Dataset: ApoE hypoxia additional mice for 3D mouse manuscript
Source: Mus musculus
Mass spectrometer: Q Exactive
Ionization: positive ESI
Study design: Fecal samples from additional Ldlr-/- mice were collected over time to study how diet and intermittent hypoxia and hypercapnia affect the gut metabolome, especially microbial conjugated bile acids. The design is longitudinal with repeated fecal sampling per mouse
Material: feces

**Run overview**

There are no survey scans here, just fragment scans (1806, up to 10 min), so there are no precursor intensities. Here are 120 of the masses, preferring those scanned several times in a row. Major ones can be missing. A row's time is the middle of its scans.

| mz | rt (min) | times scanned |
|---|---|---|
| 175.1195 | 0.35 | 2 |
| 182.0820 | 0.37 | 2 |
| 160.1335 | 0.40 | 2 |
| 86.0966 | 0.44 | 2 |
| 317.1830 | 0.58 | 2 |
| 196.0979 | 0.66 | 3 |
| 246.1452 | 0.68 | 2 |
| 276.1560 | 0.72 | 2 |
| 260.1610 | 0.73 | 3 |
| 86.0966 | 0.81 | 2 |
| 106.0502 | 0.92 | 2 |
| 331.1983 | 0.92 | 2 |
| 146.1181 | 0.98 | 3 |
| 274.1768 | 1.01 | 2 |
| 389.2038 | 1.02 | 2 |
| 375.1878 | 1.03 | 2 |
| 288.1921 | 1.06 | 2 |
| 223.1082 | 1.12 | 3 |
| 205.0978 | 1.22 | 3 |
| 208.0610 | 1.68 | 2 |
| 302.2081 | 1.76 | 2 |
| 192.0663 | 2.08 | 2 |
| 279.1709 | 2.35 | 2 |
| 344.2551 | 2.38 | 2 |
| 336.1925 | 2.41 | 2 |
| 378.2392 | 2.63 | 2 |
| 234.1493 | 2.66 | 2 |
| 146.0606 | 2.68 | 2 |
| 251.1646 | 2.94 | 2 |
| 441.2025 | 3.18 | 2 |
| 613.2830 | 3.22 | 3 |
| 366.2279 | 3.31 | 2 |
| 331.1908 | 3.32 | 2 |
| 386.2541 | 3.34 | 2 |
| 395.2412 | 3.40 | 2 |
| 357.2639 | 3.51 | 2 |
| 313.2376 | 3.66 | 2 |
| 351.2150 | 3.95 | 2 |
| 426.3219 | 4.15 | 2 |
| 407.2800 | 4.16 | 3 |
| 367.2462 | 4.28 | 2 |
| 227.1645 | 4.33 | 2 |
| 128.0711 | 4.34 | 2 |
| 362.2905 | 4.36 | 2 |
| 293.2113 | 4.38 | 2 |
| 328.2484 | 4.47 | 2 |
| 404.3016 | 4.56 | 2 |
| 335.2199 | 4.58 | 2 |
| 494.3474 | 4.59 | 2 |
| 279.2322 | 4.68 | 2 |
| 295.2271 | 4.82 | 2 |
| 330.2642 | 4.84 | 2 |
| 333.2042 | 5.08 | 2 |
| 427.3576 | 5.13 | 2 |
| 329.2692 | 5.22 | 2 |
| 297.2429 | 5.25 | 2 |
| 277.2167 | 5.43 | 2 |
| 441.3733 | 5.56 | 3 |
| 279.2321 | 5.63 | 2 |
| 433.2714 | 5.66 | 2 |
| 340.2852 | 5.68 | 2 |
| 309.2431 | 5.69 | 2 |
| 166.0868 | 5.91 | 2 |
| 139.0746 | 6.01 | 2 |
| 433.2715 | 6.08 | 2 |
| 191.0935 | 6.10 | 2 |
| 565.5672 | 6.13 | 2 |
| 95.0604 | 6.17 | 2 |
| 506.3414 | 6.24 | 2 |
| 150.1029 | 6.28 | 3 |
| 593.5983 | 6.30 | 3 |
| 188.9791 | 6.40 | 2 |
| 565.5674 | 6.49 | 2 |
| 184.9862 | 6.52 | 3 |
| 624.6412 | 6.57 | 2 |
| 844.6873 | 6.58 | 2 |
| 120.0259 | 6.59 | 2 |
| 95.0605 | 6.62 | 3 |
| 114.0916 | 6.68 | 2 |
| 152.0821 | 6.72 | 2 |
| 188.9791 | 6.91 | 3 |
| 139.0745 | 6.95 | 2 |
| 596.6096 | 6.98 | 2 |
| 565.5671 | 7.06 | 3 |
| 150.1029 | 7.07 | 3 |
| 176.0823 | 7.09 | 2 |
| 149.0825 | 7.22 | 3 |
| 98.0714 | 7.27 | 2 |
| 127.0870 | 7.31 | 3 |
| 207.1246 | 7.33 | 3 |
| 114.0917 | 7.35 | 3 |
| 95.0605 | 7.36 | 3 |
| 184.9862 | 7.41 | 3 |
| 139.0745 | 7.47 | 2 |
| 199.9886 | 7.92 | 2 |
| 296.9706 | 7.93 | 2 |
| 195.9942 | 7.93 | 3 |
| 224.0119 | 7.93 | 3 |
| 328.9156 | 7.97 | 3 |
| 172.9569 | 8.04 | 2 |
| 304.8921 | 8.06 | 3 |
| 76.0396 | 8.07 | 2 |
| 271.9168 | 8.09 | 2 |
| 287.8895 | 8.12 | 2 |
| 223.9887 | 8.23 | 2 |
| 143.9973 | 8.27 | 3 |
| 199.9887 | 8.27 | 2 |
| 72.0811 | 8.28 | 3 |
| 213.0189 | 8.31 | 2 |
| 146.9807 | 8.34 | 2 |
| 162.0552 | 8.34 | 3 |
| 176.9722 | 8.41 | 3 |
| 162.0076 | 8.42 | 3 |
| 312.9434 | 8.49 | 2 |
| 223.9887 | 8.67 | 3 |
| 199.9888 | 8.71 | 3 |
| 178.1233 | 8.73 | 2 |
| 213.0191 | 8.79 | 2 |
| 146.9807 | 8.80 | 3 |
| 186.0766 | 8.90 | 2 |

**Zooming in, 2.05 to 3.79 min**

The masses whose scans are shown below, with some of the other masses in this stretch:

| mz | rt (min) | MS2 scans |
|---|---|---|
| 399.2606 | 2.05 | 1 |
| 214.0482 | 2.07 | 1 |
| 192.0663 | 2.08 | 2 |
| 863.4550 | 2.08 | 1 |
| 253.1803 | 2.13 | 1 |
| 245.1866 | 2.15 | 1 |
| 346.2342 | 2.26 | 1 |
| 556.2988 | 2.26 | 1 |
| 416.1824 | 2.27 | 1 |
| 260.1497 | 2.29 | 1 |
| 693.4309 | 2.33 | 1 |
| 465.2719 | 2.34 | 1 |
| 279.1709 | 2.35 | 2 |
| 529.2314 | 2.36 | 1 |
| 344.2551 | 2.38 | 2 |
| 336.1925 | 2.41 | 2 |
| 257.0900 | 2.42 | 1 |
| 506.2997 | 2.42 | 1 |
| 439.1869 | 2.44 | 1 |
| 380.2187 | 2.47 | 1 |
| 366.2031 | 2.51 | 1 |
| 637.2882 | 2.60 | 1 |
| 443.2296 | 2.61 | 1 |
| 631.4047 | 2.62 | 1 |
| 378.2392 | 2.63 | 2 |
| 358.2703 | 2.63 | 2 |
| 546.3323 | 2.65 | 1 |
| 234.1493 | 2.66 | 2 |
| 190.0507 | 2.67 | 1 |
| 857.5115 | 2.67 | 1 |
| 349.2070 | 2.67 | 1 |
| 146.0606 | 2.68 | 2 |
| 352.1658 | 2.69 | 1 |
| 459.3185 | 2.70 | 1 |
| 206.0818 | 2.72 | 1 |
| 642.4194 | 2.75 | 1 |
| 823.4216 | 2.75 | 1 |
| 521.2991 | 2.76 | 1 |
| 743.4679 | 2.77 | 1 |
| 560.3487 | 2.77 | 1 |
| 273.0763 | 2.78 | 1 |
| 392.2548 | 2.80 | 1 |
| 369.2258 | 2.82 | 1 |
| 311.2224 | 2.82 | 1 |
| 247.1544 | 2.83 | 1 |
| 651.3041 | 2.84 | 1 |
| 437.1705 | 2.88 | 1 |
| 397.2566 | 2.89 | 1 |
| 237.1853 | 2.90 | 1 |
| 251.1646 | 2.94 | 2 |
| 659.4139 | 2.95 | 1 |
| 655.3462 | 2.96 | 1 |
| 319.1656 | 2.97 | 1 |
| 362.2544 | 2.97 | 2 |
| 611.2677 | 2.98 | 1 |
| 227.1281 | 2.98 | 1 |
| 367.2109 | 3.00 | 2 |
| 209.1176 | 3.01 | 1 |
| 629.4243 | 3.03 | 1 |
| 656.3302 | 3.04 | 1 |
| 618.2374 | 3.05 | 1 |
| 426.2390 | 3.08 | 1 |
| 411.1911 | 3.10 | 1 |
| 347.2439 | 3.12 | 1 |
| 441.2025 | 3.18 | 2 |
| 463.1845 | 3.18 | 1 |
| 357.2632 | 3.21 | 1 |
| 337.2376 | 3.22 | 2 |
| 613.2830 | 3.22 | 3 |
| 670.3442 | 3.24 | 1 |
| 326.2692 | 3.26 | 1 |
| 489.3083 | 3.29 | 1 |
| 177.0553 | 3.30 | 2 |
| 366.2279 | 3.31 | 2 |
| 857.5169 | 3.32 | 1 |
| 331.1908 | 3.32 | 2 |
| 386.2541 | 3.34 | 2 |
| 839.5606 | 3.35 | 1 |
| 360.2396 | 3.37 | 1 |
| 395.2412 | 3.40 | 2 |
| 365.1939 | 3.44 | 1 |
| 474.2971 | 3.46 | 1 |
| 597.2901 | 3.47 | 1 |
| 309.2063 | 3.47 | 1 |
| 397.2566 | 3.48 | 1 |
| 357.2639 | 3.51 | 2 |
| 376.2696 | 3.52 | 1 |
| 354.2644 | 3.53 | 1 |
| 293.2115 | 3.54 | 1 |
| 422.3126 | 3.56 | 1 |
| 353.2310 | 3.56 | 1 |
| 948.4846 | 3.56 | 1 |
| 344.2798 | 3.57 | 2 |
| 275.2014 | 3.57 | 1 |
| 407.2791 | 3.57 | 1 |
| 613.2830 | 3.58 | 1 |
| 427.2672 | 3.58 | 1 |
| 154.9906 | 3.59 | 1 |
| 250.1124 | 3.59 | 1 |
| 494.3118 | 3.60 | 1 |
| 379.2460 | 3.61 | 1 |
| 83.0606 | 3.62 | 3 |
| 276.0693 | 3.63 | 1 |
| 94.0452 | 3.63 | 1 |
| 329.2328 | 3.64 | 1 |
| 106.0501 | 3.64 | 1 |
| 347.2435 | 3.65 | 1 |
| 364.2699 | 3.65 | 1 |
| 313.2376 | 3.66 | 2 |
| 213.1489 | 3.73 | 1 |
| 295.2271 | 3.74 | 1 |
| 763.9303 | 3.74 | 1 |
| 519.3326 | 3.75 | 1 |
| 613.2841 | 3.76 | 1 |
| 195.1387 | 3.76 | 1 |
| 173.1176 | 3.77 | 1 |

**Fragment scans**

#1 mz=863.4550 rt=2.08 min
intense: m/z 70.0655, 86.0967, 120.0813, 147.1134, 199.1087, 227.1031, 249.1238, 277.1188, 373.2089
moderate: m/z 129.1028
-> By mass alone: 147.1134 C6H15N2O2+, 129.1028 C6H13N2O+, 120.0813 C8H10N+, 86.0967 C5H12N+, 70.0655 C4H8N+.

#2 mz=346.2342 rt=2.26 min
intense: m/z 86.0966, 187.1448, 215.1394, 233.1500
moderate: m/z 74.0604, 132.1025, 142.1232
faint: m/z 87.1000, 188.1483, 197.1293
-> Likely formula C16H31N3O5 ([M+H]+, ion C16H32N3O5+). Confidence 0.97. Likely class: Polypeptides.
Peaks: 74.0604 C3H8NO+; 86.0966 C5H12N+; 132.1025 C6H14NO2+; 142.1232 C8H16NO+; 187.1448 C9H19N2O2+; 197.1293 C10H17N2O2+; 215.1394 C10H19N2O3+; 233.1500 C10H21N2O4+
Chance of each structure for C16H31N3O5 [M+H]+: Thr-Ile-Ile, CCC(C)C(NC(=O)C(NC(=O)C(N)C(C)O)C(C)CC)C(=O)O (0.13); Thr-Ile-Leu, CCC(C)C(NC(=O)C(N)C(C)O)C(=O)NC(CC(C)C)C(=O)O (0.07); Thr-Leu-Ile, CCC(C)C(NC(=O)C(CC(C)C)NC(=O)C(N)C(C)O)C(=O)O (0.05); other (0.75)

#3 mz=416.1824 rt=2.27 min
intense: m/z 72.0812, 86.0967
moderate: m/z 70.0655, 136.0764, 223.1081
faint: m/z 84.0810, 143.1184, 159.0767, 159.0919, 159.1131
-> Tentatively Tyr-Ser-Phe, NC(Cc1ccc(O)cc1)C(=O)NC(CO)C(=O)NC(Cc1ccccc1)C(=O)O or a related isomer (C21H25N3O6, [M+H]+). Confidence 0.52.
Peaks: 70.0655 C4H8N+; 72.0812 C4H10N+; 84.0810 C5H10N+; 86.0967 C5H12N+; 136.0764 C8H10NO+; 143.1184 C7H15N2O+; 159.0767 C6H11N2O3+; 159.0919 C10H11N2+; 159.1131 C7H15N2O2+; 223.1081 C11H15N2O3+
Chance of each structure for C21H25N3O6 [M+H]+: Tyr-Ser-Phe, NC(Cc1ccc(O)cc1)C(=O)NC(CO)C(=O)NC(Cc1ccccc1)C(=O)O (0.23); Ser-Tyr-Phe, NC(CO)C(=O)NC(Cc1ccc(O)cc1)C(=O)NC(Cc1ccccc1)C(=O)O (0.05); other (0.72)

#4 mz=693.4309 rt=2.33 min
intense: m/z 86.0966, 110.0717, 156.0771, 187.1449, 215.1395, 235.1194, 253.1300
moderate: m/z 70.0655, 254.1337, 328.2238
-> Ion formula probably C33H57N8O8+. Confidence 0.56.
Peaks: 70.0655 C4H8N+; 86.0966 C5H12N+; 110.0717 C5H8N3+; 156.0771 C6H10N3O2+; 187.1449 C9H19N2O2+; 215.1395 C10H19N2O3+; 235.1194 C11H15N4O2+; 328.2238 C16H30N3O4+
Chance of each structure for C33H56N8O8 [M+H]+: CC(C)CC(NC(=O)C(CC(C)C)NC(=O)C(CC(C)C)NC(=O)C(NC(=O)C1CCCN1)C(C)O)C(=O)NC(Cc1cnc[nH]1)C(=O)O (in silico) (0.11); other (0.89)

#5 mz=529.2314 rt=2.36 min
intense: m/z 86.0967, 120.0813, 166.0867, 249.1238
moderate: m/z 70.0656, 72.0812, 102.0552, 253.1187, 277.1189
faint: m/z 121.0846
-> Likely formula C26H32N4O8 ([M+H]+, ion C26H33N4O8+). Confidence 0.86.
Peaks: 70.0656 C4H8N+; 72.0812 C4H10N+; 86.0967 C5H12N+; 102.0552 C4H8NO2+; 120.0813 C8H10N+; 166.0867 C9H12NO2+; 249.1238 C13H17N2O3+; 253.1187 C12H17N2O4+; 277.1189 C14H17N2O4+
Chance of each structure for C26H32N4O8 [M+H]+: NC(Cc1ccccc1)C(=O)NC(CCC(=O)O)C(=O)NC(CO)C(=O)NC(Cc1ccccc1)C(=O)O (in silico) (0.10); NC(Cc1ccccc1)C(=O)NC(CCC(=O)O)C(=O)NC(Cc1ccccc1)C(=O)NC(CO)C(=O)O (in silico) (0.03); other (0.87)

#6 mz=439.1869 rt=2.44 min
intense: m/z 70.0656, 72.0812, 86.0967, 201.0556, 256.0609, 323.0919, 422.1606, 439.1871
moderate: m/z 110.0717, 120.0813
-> Likely formula C24H26N2O6 ([M+H]+, ion C24H27N2O6+). Confidence 0.83.
Peaks: 70.0656 C4H8N+; 72.0812 C4H10N+; 86.0967 C5H12N+; 120.0813 C8H10N+; 201.0556 C12H9O3+; 256.0609 C14H10NO4+; 323.0919 C19H15O5+; 422.1606 C24H24NO6+; 439.1871 precursor

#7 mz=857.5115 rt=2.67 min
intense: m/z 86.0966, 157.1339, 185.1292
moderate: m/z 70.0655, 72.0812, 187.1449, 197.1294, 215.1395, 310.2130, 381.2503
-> By mass alone: 157.1339 C8H17N2O+, 86.0966 C5H12N+, 72.0812 C4H10N+, 70.0655 C4H8N+.

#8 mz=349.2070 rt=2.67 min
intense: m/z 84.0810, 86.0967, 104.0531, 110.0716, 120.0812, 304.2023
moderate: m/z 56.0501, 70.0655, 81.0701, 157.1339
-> By mass alone: 157.1339 C8H17N2O+, 120.0812 C8H10N+, 110.0716 C5H8N3+, 86.0967 C5H12N+, 84.0810 C5H10N+, 81.0701 C6H9+, 70.0655 C4H8N+, 56.0501 C3H6N+.

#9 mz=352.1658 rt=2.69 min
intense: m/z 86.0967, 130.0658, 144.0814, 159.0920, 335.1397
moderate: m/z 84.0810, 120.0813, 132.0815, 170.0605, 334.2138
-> Likely Trp-Phe, NC(Cc1c[nH]c2ccccc12)C(=O)NC(Cc1ccccc1)C(=O)O or a close isomer (C20H21N3O3, [M+H]+). Confidence 0.82. Likely class: Carboxylic acids and derivatives.
Peaks: 84.0810 C5H10N+; 86.0967 C5H12N+; 120.0813 C8H10N+; 130.0658 C9H8N+; 132.0815 C9H10N+; 144.0814 C10H10N+; 159.0920 C10H11N2+; 170.0605 C11H8NO+; 335.1397 C20H19N2O3+

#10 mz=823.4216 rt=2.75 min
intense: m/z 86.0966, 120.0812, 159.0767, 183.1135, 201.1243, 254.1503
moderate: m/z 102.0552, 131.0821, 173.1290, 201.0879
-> Ion formula probably C37H59N8O13+. Confidence 0.78.
Peaks: 86.0966 C5H12N+; 102.0552 C4H8NO2+; 120.0812 C8H10N+; 131.0821 C5H11N2O2+; 159.0767 C6H11N2O3+; 173.1290 C8H17N2O2+; 183.1135 C9H15N2O2+; 201.0879 C8H13N2O4+; 201.1243 C9H17N2O3+; 254.1503 C12H20N3O3+

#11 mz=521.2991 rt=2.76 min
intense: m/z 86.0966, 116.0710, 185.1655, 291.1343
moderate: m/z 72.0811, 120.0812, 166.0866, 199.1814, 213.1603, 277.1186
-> Likely formula C26H40N4O7 ([M+H]+, ion C26H41N4O7+). This scan alone may not settle the call. Confidence 0.85.
Peaks: 72.0811 C4H10N+; 86.0966 C5H12N+; 116.0710 C5H10NO2+; 120.0812 C8H10N+; 166.0866 C9H12NO2+; 185.1655 C10H21N2O+; 199.1814 C11H23N2O+; 213.1603 C11H21N2O2+; 277.1186 C14H17N2O4+; 291.1343 C15H19N2O4+
Chance of each structure for C26H40N4O7 [M+H]+: CCC(C)C(N)C(=O)NC(C(=O)NC(CCC(=O)O)C(=O)NC(Cc1ccccc1)C(=O)O)C(C)CC (in silico) (0.09); CCC(C)C(N)C(=O)NC(CC(C)C)C(=O)NC(CCC(=O)O)C(=O)NC(Cc1ccccc1)C(=O)O (in silico) (0.03); CCC(C)C(NC(=O)C(N)CC(C)C)C(=O)NC(CCC(=O)O)C(=O)NC(Cc1ccccc1)C(=O)O (in silico) (0.03); other (0.85)

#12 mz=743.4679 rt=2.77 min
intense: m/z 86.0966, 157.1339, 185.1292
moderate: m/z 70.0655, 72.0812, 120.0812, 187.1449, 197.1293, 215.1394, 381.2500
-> Likely formula C34H62N8O10 ([M+H]+, ion C34H63N8O10+). Confidence 0.87. Likely class: Carboxylic acids and derivatives.
Peaks: 70.0655 C4H8N+; 72.0812 C4H10N+; 86.0966 C5H12N+; 120.0812 C8H10N+; 157.1339 C8H17N2O+; 185.1292 C9H17N2O2+; 187.1449 C9H19N2O2+; 197.1293 C10H17N2O2+; 215.1394 C10H19N2O3+

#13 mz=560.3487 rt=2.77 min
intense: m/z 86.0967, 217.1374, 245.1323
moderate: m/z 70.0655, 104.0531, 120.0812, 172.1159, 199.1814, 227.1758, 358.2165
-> Ion formula probably C26H50N5O6S+. Confidence 0.68.
Peaks: 70.0655 C4H8N+; 86.0967 C5H12N+; 104.0531 C4H10NS+; 120.0812 C8H10N+; 172.1159 C9H18NS+; 199.1814 C11H23N2O+; 217.1374 C10H21N2OS+; 227.1758 C12H23N2O2+; 358.2165 C17H32N3O3S+

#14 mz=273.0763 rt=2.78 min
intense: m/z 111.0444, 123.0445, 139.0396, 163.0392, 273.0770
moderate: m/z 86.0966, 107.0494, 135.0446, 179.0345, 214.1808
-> By mass alone: 139.0396 C7H7O3+, 123.0445 C7H7O2+, 111.0444 C6H7O2+, 107.0494 C7H7O+, 86.0966 C5H12N+.

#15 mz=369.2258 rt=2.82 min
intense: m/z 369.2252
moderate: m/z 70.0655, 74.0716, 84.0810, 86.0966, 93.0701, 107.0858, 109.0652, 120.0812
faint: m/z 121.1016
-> By mass alone: 121.1016 C9H13+, 120.0812 C8H10N+, 109.0652 C7H9O+, 107.0858 C8H11+, 93.0701 C7H9+, 86.0966 C5H12N+, 84.0810 C5H10N+, 74.0716 C2H8N3+, 70.0655 C4H8N+.

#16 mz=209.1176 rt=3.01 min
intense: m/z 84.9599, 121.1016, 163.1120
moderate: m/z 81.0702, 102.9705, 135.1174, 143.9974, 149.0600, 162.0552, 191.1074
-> Ion formula C12H17O3+; adduct and structure open. May be an in-source fragment. Confidence 0.99.
Peaks: 81.0702 C6H9+; 121.1016 C9H13+; 135.1174 C10H15+; 149.0600 C9H9O2+; 163.1120 C11H15O+; 191.1074 C12H15O2+

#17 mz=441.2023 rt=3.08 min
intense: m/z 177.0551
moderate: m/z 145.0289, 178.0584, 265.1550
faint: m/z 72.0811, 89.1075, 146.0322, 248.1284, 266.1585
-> C24H28N2O6, seen as [M+H]+. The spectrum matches Diferuloyl putrescine, COc1cc(C=CC(=O)NCCCCNC(=O)C=Cc2ccc(O)c(OC)c2)ccc1O (MSI level 2). Class: Benzenoids > Phenols.
Peaks: 145.0289 C9H5O2+; 177.0551 C10H9O3+ feruloyl acylium; 248.1284 C14H18NO3+ from *CCCCNC(=O)C=Cc1ccc(O)c(OC)c1; 265.1550 C14H21N2O3+ from *NCCCCNC(=O)C=Cc1ccc(O)c(OC)c1

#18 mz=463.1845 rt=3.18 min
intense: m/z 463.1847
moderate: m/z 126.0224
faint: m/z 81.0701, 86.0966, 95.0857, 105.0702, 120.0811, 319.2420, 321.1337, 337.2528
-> Comes out with scan 17, and the two masses fit one molecule, C24H28N2O6, as [M+H]+ there and [M+Na]+ here. [M+Na]+ of C24H28N2O6, probably Diferuloyl putrescine, COc1cc(C=CC(=O)NCCCCNC(=O)C=Cc2ccc(O)c(OC)c2)ccc1O. Confidence 0.85. Likely class: Cinnamic acids and derivatives. This ion alone may not settle the call.
Peaks: 81.0701 C6H9+; 86.0966 C5H12N+; 95.0857 C7H11+; 105.0702 C8H9+; 120.0811 C8H10N+; 321.1337 C17H21O6+; 463.1847 precursor

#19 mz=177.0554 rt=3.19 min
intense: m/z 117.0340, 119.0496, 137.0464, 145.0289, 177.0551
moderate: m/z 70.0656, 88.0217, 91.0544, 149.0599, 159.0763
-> Neutral losses: CO to 149.0599, CH4O to 145.0289, C2H4O2 to 117.0340, C3H2O3 to 91.0544. By mass alone: 91.0544 C7H7+, 70.0656 C4H8N+.

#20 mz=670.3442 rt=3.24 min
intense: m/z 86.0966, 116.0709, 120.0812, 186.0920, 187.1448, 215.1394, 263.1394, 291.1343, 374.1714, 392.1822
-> By mass alone: 120.0812 C8H10N+, 116.0709 C5H10NO2+, 86.0966 C5H12N+.

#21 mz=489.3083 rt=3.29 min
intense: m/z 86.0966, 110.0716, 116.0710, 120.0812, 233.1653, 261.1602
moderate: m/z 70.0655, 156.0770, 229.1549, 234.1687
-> Ranked ion formulas (unconfirmed): C26H41N4O5+ 0.30. By mass alone: 156.0770 C6H10N3O2+, 120.0812 C8H10N+, 116.0710 C5H10NO2+, 110.0716 C5H8N3+, 86.0966 C5H12N+, 70.0655 C4H8N+.

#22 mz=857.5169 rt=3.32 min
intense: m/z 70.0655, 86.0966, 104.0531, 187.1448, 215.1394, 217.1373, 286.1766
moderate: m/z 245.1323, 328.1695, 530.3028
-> Ion formula probably C40H73N8O10S+. Confidence 0.58.
Peaks: 70.0655 C4H8N+; 86.0966 C5H12N+; 104.0531 C4H10NS+; 187.1448 C9H19N2O2+; 215.1394 C10H19N2O3+; 217.1373 C10H21N2OS+; 286.1766 C13H24N3O4+

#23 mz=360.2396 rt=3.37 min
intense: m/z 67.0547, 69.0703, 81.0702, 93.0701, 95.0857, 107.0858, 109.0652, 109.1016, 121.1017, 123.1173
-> Ranked ion formulas (unconfirmed): C18H34NO6+ 0.55. Assuming C18H34NO6+: assigned ions: 123.1173 C9H15+, 121.1017 C9H13+, 109.1016 C8H13+, 109.0652 C7H9O+, 107.0858 C8H11+, 95.0857 C7H11+, 93.0701 C7H9+, 81.0702 C6H9+, 69.0703 C5H9+, 67.0547 C5H7+.

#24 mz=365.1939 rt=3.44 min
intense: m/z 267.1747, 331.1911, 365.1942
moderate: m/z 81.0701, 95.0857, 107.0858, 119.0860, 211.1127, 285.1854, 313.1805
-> By mass alone: 119.0860 C9H11+, 107.0858 C8H11+, 95.0857 C7H11+, 81.0701 C6H9+.

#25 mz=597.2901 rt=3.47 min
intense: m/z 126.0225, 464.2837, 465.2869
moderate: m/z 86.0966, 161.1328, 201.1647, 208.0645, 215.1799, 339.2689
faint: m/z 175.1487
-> Ion formula C26H49N2O9S2+; adduct and structure open.

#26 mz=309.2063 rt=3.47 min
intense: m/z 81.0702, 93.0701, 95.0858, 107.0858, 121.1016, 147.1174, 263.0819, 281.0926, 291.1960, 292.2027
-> Neutral losses: H2O to 291.1960. By mass alone: 147.1174 C11H15+, 121.1016 C9H13+, 107.0858 C8H11+, 95.0858 C7H11+, 93.0701 C7H9+, 81.0702 C6H9+.

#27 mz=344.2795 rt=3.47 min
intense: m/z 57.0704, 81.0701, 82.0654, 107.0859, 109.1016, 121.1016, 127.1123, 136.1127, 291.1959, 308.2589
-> Ion formula C19H38NO4+; adduct and structure open. This scan alone may not settle the call. Confidence 0.93.
Peaks: 57.0704 C4H9+; 81.0701 C6H9+; 82.0654 C5H8N+; 107.0859 C8H11+; 109.1016 C8H13+; 121.1016 C9H13+; 127.1123 C8H15O+; 136.1127 C9H14N+; 308.2589 C19H34NO2+

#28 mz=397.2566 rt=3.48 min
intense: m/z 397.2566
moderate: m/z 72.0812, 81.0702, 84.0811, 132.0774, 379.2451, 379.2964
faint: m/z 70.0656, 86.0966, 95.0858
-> By mass alone: 95.0858 C7H11+, 86.0966 C5H12N+, 84.0811 C5H10N+, 81.0702 C6H9+, 72.0812 C4H10N+, 70.0656 C4H8N+.

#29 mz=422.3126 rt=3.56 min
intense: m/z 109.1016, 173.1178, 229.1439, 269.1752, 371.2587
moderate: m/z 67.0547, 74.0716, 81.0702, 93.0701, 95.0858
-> A weak lead: MG 18:1;O3, C21H40O7, [M+NH4]+. Confidence 0.57.
Peaks: 67.0547 C5H7+; 81.0702 C6H9+; 93.0701 C7H9+; 95.0858 C7H11+; 109.1016 C8H13+; 173.1178 C9H17O3+; 229.1439 C12H21O4+

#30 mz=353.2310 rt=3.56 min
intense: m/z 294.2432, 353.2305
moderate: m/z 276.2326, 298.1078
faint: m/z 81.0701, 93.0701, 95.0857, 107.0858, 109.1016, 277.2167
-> Ion formula probably C18H34NaO5+.

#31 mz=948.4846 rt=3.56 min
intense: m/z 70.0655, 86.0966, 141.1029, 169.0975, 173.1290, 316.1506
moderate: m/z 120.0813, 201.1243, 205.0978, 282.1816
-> Ion formula probably C47H66N9O12+. Confidence 0.87.
Peaks: 70.0655 C4H8N+; 86.0966 C5H12N+; 120.0813 C8H10N+; 141.1029 C7H13N2O+; 169.0975 C8H13N2O2+; 173.1290 C8H17N2O2+; 201.1243 C9H17N2O3+; 205.0978 C11H13N2O2+; 282.1816 C14H24N3O3+; 316.1506 C13H22N3O6+

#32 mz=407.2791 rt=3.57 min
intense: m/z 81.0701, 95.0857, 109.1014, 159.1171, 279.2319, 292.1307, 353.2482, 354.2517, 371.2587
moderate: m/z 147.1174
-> Neutral losses: 2 H2O to 371.2587, 3 H2O to 353.2482. By mass alone: 159.1171 C12H15+, 147.1174 C11H15+, 109.1014 C8H13+, 95.0857 C7H11+, 81.0701 C6H9+.

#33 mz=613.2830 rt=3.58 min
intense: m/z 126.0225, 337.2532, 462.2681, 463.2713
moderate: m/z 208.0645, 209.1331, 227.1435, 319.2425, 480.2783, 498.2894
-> Ion formula C26H49N2O10S2+; adduct and structure open. Confidence 0.99. Likely class: Steroids and steroid derivatives.
Peaks: 126.0225 C2H8NO3S+; 208.0645 C7H14NO4S+; 227.1435 C16H19O+

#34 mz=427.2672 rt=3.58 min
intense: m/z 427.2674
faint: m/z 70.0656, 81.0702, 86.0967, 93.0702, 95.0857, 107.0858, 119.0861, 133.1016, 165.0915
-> Appears at about the same time as scan 29, and together they fit one molecule, C21H40O7, as [M+NH4]+ there and [M+Na]+ here. Going by this scan only: By mass alone: 133.1016 C10H13+, 119.0861 C9H11+, 107.0858 C8H11+, 95.0857 C7H11+, 93.0702 C7H9+, 86.0967 C5H12N+, 81.0702 C6H9+, 70.0656 C4H8N+.

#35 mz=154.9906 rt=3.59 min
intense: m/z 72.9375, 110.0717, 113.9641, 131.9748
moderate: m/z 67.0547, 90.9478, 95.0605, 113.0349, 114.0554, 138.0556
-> Likely iron adduct ion: FeC4H7N2O+. Confidence 0.95.

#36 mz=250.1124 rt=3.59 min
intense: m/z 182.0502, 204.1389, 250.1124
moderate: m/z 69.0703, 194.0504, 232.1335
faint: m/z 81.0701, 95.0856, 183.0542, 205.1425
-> Tentatively N-(3-methylbut-2-enyl)-2-methylsulfanyl-7H-purin-6-amine, CSc1nc(NCC=C(C)C)c2[nH]cnc2n1 (C11H15N5S, [M+H]+). Confidence 0.66. Likely class: Imidazopyrimidines.
Peaks: 69.0703 C5H9+; 81.0701 C6H9+; 95.0856 C7H11+; 182.0502 C6H8N5S+; 194.0504 C7H8N5S+; 250.1124 precursor
Chance of each structure for C11H15N5S [M+H]+: N-(3-methylbut-2-enyl)-2-methylsulfanyl-7H-purin-6-amine, CSc1nc(NCC=C(C)C)c2[nH]cnc2n1 (0.66); other (0.34)

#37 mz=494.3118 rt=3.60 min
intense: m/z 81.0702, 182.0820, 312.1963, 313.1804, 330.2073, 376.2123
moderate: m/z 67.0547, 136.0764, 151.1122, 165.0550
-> Ion formula probably C27H44NO7+. This scan alone may not settle the call. Confidence 0.72.
Peaks: 67.0547 C5H7+; 81.0702 C6H9+; 136.0764 C8H10NO+; 151.1122 C10H15O+; 165.0550 C9H9O3+; 182.0820 C9H12NO3+; 330.2073 C20H28NO3+; 376.2123 C21H30NO5+

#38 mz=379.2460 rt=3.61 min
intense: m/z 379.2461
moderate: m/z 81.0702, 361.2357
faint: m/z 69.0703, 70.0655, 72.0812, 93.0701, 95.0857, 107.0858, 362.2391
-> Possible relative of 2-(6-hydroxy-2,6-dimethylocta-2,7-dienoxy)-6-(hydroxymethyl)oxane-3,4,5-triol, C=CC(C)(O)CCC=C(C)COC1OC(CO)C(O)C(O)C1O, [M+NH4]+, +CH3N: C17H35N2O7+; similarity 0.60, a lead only. Neutral losses: H2O to 361.2357. By mass alone: 107.0858 C8H11+, 95.0857 C7H11+, 93.0701 C7H9+, 81.0702 C6H9+, 72.0812 C4H10N+, 70.0655 C4H8N+, 69.0703 C5H9+.

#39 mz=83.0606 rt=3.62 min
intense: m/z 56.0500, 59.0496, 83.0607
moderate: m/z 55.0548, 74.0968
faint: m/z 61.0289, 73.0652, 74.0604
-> Tentatively Fomepizole, Cc1cn[nH]c1 (C4H6N2, [M+H]+). Confidence 0.63. Likely class: Azoles.
Peaks: 56.0500 C3H6N+; 83.0607 precursor
Chance of each structure for C4H6N2 [M+H]+: Fomepizole, Cc1cn[nH]c1 (0.63); 4-methylimidazole, Cc1cnc[nH]1 (0.06); other (0.31)

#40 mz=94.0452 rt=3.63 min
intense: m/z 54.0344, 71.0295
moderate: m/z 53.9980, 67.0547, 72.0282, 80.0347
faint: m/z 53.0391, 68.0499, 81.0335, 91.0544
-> Unknown.

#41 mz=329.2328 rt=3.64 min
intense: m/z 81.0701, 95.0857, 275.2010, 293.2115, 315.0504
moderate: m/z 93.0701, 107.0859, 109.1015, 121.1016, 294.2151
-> Likely formula C18H32O5 ([M+H]+, ion C18H33O5+). Confidence 0.71. Likely class: Fatty Acyls.
Peaks: 81.0701 C6H9+; 93.0701 C7H9+; 95.0857 C7H11+; 107.0859 C8H11+; 109.1015 C8H13+; 121.1016 C9H13+; 275.2010 C18H27O2+; 293.2115 C18H29O3+

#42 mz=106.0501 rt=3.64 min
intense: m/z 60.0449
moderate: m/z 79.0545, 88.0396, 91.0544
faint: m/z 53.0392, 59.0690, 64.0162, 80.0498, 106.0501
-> [M+H]+ of C3H7NO3, probably SERINE, NC(CO)C(=O)O. Confidence 0.84. Likely class: Carboxylic acids and derivatives.
Peaks: 60.0449 C2H6NO+; 88.0396 C3H6NO2+; 106.0501 precursor
Chance of each structure for C3H7NO3 [M+H]+: SERINE, NC(CO)C(=O)O (0.84); other (0.16)

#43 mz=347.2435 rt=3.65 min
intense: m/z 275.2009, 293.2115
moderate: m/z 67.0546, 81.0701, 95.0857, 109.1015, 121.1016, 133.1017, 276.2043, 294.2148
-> Likely formula C18H34O6 ([M+H]+, ion C18H35O6+). Confidence 1.00. Likely class: Fatty Acyls.
Peaks: 67.0546 C5H7+; 81.0701 C6H9+; 95.0857 C7H11+; 109.1015 C8H13+; 121.1016 C9H13+; 133.1017 C10H13+; 275.2009 C18H27O2+; 293.2115 C18H29O3+

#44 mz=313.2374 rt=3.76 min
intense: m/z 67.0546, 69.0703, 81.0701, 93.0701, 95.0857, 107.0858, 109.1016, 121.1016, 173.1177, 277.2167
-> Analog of FA 18:2;O; mass difference +15.9949, +O. Formula C18H32O4, [M+H]+. Probably an extra oxygen (hydroxylated or oxidized form); the site is not known. Treat the relationship as a lead only.
Peaks: 67.0546 C5H7+; 69.0703 C5H9+; 81.0701 C6H9+; 93.0701 C7H9+; 95.0857 C7H11+; 107.0858 C8H11+; 109.1016 C8H13+; 121.1016 C9H13+; 277.2167 C18H29O2+

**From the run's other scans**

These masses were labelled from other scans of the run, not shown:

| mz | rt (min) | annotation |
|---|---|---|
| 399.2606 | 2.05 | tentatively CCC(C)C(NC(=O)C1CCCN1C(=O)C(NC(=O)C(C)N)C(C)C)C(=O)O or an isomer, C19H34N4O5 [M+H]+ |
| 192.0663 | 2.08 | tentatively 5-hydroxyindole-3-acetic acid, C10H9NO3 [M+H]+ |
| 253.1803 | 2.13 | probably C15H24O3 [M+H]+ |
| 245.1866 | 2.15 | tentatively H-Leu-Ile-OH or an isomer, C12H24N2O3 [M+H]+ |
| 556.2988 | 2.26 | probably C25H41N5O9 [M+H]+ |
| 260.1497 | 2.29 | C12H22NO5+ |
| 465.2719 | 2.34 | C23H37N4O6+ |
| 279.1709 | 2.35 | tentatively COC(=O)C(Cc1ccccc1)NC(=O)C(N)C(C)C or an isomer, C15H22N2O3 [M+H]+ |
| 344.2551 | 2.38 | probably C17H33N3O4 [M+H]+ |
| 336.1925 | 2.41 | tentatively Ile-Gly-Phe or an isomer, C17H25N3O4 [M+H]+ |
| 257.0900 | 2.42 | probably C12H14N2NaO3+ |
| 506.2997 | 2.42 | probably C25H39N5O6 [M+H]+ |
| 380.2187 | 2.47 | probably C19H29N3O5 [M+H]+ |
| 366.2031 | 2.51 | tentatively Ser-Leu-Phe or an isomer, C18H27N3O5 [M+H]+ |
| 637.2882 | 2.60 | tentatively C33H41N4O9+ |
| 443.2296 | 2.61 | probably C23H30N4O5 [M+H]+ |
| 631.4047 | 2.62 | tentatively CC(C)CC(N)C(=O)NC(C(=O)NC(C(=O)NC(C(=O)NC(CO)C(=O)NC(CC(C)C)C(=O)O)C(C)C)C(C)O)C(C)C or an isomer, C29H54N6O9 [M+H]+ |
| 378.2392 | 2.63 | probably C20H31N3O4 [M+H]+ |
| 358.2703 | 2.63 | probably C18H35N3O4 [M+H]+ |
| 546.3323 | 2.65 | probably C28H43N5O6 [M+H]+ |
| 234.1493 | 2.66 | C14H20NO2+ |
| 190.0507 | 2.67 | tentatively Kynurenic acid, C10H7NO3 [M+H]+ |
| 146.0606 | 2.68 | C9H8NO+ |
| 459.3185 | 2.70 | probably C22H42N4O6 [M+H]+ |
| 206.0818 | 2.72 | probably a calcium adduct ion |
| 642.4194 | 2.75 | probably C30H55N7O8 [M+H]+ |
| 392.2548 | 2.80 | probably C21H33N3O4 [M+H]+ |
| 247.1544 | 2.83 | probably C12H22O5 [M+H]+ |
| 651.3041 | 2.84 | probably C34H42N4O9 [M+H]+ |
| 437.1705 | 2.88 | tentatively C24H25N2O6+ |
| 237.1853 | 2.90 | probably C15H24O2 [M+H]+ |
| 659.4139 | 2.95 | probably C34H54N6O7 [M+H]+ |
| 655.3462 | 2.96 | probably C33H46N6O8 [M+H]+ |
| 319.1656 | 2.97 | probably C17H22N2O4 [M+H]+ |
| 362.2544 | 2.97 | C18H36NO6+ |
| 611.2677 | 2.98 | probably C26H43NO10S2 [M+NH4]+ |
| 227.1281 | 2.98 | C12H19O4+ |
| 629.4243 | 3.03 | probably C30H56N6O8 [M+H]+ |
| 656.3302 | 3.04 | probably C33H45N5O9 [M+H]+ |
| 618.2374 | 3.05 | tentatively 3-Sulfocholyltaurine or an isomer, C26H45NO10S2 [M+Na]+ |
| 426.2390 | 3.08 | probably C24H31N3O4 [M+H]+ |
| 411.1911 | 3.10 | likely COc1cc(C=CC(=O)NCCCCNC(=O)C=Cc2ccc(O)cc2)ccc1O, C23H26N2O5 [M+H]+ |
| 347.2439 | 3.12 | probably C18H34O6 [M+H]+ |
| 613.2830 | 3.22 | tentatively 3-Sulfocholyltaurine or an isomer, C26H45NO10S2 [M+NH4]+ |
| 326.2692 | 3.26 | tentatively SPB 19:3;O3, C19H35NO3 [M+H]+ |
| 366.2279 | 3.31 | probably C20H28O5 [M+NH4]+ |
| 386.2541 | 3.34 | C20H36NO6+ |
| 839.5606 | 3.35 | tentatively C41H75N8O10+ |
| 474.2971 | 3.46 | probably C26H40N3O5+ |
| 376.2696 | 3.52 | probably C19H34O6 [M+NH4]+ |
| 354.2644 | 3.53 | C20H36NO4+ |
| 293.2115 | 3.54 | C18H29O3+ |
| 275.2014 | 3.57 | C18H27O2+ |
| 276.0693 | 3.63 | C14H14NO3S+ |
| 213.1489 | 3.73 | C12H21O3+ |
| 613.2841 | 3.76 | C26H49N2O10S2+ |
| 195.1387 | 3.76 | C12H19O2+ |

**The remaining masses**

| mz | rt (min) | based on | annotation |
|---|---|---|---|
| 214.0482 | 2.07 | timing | probably [M+Na]+ of the molecule that gives 192.0663 (tentatively 5-hydroxyindole-3-acetic acid) |
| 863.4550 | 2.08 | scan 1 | no label |
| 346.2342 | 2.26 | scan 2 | probably C16H31N3O5 [M+H]+ |
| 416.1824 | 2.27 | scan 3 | tentatively Tyr-Ser-Phe or an isomer, C21H25N3O6 [M+H]+ |
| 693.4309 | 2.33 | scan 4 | tentatively C33H57N8O8+ |
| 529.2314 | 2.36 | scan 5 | probably C26H32N4O8 [M+H]+ |
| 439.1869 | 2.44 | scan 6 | probably C24H26N2O6 [M+H]+ |
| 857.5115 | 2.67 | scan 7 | no label |
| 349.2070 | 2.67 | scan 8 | no label |
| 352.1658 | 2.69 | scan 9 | likely Trp-Phe or an isomer, C20H21N3O3 [M+H]+ |
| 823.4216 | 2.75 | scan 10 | tentatively C37H59N8O13+ |
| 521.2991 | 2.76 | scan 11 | probably C26H40N4O7 [M+H]+ |
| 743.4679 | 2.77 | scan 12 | probably C34H62N8O10 [M+H]+ |
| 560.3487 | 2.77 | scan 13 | tentatively C26H50N5O6S+ |
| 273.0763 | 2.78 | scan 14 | no label |
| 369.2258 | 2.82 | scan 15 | no label |
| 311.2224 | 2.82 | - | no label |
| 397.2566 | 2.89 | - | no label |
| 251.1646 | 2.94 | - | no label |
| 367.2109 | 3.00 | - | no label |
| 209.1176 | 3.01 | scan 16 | C12H17O3+ |
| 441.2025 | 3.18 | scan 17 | putatively Diferuloyl putrescine, C24H28N2O6 [M+H]+ |
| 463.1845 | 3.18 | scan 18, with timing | probably [M+Na]+ of the molecule that gives 441.2025 (putatively Diferuloyl putrescine) |
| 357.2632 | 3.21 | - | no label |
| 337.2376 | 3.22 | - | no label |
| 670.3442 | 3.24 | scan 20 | no label |
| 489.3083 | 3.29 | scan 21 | no label |
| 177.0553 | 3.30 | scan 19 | no label |
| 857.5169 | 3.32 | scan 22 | tentatively C40H73N8O10S+ |
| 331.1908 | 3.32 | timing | probably [M+H-H2O]+ of the molecule that gives 366.2279 (C20H28O5) |
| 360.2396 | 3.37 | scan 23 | no label |
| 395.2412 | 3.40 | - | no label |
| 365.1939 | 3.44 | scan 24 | no label |
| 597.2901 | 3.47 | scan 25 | probably C26H49N2O9S2+ |
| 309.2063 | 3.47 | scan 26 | no label |
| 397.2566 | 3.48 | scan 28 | no label |
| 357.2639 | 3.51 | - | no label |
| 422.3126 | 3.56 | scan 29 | tentatively MG 18:1;O3, C21H40O7 [M+NH4]+ |
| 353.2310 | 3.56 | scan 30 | tentatively C18H34NaO5+ |
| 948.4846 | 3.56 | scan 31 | tentatively C47H66N9O12+ |
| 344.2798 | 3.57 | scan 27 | probably C19H38NO4+ |
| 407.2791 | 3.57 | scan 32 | no label |
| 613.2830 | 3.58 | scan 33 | C26H49N2O10S2+ |
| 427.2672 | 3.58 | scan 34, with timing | probably [M+Na]+ of the molecule that gives 422.3126 (tentatively MG 18:1;O3) |
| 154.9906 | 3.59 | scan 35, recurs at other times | probably an iron adduct ion (perhaps background, or a peak's tail) |
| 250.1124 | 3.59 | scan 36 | tentatively N-(3-methylbut-2-enyl)-2-methylsulfanyl-7H-purin-6-amine, C11H15N5S [M+H]+ |
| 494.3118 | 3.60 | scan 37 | tentatively C27H44NO7+ |
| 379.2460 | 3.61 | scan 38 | no label |
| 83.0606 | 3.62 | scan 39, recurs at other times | tentatively Fomepizole, C4H6N2 [M+H]+ (perhaps background, or a peak's tail) |
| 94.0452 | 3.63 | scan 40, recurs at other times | no label (perhaps background, or a peak's tail) |
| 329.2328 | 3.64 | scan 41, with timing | probably [M+H-H2O]+ of the molecule that gives 347.2435 (C18H34O6) |
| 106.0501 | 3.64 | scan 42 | likely SERINE, C3H7NO3 [M+H]+ |
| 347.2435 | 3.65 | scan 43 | probably C18H34O6 [M+H]+ |
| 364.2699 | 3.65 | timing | probably [M+NH4]+ of the molecule that gives 347.2435 (C18H34O6) |
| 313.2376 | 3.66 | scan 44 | probably C18H32O4 [M+H]+ |
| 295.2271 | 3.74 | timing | probably [M+H-H2O]+ of the molecule that gives 313.2376 (C18H32O4) |
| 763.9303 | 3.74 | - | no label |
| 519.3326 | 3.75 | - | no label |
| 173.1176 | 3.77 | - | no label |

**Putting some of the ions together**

- At 2.08 min, 2 masses probably come from one molecule, tentatively 5-hydroxyindole-3-acetic acid (C10H9NO3): 192.0663 [M+H]+ and 214.0482 [M+Na]+.
- At 3.18 min, 2 masses probably come from one molecule, putatively Diferuloyl putrescine (C24H28N2O6): 441.2025 [M+H]+ and 463.1845 [M+Na]+.
- At 3.31 min, 2 masses probably come from one molecule, C20H28O5: 366.2279 [M+NH4]+ and 331.1908 [M+H-H2O]+.
- At 3.56 min, 2 masses probably come from one molecule, tentatively MG 18:1;O3 (C21H40O7): 422.3126 [M+NH4]+ and 427.2672 [M+Na]+.
- At 3.65 min, 3 masses probably come from one molecule, C18H34O6: 347.2435 [M+H]+, 364.2699 [M+NH4]+ and 329.2328 [M+H-H2O]+.
- At 3.66 min, 2 masses probably come from one molecule, C18H32O4: 313.2376 [M+H]+ and 295.2271 [M+H-H2O]+.